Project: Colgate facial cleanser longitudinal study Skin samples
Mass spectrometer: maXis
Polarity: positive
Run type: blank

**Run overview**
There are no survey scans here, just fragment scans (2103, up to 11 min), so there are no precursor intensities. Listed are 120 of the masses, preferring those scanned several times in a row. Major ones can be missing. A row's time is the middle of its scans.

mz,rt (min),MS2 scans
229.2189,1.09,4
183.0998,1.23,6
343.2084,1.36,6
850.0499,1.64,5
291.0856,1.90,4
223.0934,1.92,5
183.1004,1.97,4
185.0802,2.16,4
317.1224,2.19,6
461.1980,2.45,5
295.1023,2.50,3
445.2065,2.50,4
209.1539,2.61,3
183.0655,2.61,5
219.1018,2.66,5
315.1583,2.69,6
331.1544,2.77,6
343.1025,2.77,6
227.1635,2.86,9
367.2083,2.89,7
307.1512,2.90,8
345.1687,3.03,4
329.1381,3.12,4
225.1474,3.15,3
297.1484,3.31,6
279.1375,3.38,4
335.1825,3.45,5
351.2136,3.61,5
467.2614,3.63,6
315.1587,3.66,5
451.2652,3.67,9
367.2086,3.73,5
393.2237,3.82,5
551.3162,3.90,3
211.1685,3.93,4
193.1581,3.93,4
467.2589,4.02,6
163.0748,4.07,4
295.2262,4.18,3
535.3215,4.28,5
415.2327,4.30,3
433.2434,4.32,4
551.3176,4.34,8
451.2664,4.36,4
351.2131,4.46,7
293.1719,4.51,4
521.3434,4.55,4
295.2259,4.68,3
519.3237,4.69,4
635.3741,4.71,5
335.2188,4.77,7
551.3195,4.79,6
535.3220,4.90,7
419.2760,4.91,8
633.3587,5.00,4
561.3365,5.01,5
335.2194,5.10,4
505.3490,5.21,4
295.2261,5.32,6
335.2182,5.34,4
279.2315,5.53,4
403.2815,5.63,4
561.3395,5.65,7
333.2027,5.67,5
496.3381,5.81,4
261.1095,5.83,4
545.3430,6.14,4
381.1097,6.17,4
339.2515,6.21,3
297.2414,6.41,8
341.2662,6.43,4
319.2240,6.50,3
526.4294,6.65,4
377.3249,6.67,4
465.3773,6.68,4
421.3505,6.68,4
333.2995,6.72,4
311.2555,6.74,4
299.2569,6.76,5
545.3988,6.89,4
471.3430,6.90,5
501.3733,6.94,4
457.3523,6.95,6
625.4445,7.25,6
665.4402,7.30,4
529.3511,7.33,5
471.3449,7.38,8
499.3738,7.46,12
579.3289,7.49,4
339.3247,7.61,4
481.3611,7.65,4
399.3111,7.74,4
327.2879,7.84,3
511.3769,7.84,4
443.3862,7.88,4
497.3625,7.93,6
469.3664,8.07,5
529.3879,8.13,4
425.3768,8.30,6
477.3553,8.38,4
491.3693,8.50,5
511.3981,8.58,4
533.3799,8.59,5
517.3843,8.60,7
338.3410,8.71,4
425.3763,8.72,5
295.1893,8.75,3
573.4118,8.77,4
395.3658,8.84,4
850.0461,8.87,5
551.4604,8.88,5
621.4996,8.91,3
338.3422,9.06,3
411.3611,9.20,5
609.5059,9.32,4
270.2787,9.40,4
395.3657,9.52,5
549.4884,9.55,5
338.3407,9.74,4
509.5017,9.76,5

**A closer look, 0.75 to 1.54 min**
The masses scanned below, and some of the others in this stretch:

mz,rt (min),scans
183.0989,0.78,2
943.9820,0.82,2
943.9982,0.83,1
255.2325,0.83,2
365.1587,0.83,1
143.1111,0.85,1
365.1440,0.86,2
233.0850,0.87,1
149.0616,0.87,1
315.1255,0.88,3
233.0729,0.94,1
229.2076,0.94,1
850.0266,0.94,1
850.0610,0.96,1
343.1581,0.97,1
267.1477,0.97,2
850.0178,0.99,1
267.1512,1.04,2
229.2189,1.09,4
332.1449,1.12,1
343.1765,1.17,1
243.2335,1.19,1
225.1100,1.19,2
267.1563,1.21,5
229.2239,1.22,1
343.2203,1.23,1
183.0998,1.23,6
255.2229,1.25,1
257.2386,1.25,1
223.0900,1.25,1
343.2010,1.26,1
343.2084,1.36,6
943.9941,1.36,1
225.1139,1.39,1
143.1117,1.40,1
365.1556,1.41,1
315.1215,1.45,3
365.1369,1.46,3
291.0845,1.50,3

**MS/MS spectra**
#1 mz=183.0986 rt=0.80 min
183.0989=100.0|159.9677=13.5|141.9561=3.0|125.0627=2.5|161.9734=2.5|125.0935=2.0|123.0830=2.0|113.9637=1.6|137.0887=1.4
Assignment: Reads as inorganic or metal-containing ion. Confidence 0.80.

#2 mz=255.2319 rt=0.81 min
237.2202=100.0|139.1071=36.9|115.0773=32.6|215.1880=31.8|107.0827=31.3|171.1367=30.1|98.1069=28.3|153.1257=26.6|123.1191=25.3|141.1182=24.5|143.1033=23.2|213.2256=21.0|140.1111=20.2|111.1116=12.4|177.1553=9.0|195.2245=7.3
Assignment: Tentatively the lipid FA 16:1 (C16H30O2, [M+H]+). Much of the strong signal is not assigned to this ion.

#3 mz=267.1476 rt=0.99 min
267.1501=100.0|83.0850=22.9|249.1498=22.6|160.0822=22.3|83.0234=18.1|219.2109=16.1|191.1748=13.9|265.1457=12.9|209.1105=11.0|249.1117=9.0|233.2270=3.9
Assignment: Fragments with one fitting formula: 83.0850 C6H11+, 83.0234 C3H3N2O+.

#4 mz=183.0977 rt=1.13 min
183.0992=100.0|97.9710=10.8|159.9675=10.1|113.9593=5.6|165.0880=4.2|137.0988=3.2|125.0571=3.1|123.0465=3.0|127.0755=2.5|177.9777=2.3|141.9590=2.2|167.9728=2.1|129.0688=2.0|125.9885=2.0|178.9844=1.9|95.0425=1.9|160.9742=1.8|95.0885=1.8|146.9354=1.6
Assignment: Reads as inorganic or metal-containing ion. A better scan would help confirm this. Confidence 0.77.

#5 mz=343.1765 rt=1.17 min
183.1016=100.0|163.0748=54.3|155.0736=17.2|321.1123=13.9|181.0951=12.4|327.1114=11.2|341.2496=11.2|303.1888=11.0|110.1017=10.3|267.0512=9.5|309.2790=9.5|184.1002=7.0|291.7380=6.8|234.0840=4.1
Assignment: Formula candidates: C18H23N4O3+, score 0.08.

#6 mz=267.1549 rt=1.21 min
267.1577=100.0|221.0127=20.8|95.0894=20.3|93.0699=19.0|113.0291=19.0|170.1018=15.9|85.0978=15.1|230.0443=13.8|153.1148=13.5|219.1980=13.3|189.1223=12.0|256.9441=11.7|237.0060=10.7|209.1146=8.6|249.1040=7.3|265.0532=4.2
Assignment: Best ion formula, uncertain: C13H24NaO4+. A better scan would help confirm this. Much of the strong signal is not assigned to this ion.

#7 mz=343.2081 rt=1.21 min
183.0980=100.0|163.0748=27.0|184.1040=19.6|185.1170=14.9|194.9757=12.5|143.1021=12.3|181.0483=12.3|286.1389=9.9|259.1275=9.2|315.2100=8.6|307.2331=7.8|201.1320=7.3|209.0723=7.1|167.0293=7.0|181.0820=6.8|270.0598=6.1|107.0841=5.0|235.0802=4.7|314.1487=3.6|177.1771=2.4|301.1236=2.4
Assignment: Best ion formula, uncertain: C16H32NaO6+. A better scan would help confirm this. Confidence 0.89.
Peaks: 185.1170 C10H17O3+ | 183.0980 C8H16NaO3+ | 181.0820 C8H14NaO3+ | 163.0748 C10H11O2+

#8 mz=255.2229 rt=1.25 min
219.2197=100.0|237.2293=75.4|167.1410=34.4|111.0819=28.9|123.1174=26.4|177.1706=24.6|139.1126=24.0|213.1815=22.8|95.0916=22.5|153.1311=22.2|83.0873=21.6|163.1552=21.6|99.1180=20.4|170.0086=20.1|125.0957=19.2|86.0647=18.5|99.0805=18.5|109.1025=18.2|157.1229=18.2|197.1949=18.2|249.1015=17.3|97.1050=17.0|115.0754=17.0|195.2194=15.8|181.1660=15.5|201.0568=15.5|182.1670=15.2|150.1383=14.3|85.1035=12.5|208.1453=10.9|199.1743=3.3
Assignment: No confident match or formula.

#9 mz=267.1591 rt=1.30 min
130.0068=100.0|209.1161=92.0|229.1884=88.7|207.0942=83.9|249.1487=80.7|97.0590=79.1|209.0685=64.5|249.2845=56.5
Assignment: Best ion formula, uncertain: C15H23O4+. A better scan would help confirm this.

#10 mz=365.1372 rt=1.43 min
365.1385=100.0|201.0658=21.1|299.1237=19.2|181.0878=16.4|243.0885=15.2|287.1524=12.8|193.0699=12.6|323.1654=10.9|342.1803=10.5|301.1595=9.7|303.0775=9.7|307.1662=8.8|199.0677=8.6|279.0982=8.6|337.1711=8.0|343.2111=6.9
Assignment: Best ion formula, uncertain: C20H22NaO5+. Another ion of the same compound would help confirm this.

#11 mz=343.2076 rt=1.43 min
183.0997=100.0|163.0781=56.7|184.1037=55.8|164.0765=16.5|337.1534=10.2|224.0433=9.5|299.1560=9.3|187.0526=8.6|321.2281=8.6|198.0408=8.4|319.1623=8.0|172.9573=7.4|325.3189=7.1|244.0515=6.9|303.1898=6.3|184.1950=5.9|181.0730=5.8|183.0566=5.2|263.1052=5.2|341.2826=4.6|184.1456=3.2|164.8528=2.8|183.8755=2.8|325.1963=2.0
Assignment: Best ion formula, uncertain: C16H32NaO6+. A better scan would help confirm this. Much of the strong signal is not assigned to this ion.

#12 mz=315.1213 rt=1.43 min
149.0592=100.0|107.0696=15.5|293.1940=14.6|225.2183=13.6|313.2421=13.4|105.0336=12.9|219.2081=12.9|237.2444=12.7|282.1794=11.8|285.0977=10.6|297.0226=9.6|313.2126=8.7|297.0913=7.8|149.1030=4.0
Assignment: [M+H]+ of C18H18O5, probably Diethylene glycol dibenzoate, O=C(OCCOCCOC(=O)c1ccccc1)c1ccccc1. A better scan would help confirm this. Confidence 0.87.
Candidates for C18H18O5 [M+H]+, with the chance of each: Diethylene glycol dibenzoate, O=C(OCCOCCOC(=O)c1ccccc1)c1ccccc1 0.87 | something else 0.13
Peaks: 149.0592 C9H9O2+ (piece *CCOC(=O)c1ccccc1) | 107.0696 C4H11O3+ | 105.0336 C7H5O+ benzoyl

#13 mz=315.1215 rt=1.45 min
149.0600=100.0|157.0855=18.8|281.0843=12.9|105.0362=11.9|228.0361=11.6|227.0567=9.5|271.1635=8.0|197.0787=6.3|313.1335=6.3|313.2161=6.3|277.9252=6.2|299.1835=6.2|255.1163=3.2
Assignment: [M+H]+ of C18H18O5; best candidate, uncertain: Diethylene glycol dibenzoate, O=C(OCCOCCOC(=O)c1ccccc1)c1ccccc1. Confidence 0.57.
Candidates for C18H18O5 [M+H]+, with the chance of each: Diethylene glycol dibenzoate, O=C(OCCOCCOC(=O)c1ccccc1)c1ccccc1 0.57 | something else 0.43
Peaks: 157.0855 C8H13O3+ | 149.0600 C9H9O2+

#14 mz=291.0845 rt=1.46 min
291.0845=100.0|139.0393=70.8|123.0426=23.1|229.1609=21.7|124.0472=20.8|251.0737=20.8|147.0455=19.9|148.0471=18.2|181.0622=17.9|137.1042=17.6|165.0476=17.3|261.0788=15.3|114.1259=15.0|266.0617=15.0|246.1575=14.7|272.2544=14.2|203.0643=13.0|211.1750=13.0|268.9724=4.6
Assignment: Ion C15H15O6+, likely [M+H]+ of C15H14O6; structure open.

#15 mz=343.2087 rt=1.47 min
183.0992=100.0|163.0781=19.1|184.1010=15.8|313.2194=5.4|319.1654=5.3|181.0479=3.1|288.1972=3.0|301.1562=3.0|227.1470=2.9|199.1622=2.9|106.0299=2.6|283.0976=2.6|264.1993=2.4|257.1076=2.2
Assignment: Best ion formula, uncertain: C16H32NaO6+. A better scan would help confirm this. Confidence 0.79.
Peaks: 183.0992 C8H16NaO3+

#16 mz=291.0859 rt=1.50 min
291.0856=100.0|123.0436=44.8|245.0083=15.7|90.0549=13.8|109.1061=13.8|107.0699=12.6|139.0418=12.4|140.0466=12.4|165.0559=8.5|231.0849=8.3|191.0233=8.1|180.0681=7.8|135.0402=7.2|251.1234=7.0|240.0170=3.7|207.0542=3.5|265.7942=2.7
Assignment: Ion C15H15O6+, likely [M+H]+ of C15H14O6; structure open.

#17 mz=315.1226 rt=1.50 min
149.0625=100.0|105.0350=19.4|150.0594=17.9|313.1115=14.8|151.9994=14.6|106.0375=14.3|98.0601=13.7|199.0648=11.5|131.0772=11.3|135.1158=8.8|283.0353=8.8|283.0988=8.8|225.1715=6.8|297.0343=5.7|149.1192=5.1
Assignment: Ion formula C18H19O5+; adduct and structure open. A better scan would help confirm this. Much of the strong signal is not assigned to this ion.

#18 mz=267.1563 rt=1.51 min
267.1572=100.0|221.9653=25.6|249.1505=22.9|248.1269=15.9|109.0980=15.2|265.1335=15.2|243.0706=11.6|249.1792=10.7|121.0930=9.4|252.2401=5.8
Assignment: Best ion formula, uncertain: C15H23O4+. A better scan would help confirm this.

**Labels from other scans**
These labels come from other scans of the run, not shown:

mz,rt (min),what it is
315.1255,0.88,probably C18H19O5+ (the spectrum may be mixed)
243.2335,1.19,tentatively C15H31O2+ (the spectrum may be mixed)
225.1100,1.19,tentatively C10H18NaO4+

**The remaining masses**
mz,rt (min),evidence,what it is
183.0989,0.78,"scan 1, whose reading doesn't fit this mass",no label
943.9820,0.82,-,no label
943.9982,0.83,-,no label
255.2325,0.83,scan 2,"tentatively FA 16:1, C16H30O2 [M+H]+ (the spectrum may be mixed)"
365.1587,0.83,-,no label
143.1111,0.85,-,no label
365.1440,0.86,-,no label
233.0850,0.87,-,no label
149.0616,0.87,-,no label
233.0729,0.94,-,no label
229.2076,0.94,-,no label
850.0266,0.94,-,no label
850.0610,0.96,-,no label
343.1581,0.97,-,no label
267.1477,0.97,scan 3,no label
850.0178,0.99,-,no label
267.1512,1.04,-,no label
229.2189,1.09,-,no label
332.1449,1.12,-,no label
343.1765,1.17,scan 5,no label
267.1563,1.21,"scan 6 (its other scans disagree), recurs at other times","tentatively C13H24NaO4+ (the spectrum may be mixed) (perhaps background, or a peak's tail)"
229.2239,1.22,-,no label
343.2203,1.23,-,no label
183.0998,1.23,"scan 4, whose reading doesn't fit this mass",no label
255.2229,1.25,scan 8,no label
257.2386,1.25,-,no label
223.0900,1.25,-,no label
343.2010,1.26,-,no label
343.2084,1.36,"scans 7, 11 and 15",tentatively C16H32NaO6+
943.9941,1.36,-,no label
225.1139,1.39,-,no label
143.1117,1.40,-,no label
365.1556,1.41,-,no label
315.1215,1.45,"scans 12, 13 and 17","likely Diethylene glycol dibenzoate, C18H18O5 [M+H]+, usually a lab contaminant"
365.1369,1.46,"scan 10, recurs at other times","tentatively C20H22NaO5+ (perhaps background, or a peak's tail)"
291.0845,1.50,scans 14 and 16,probably C15H14O6 [M+H]+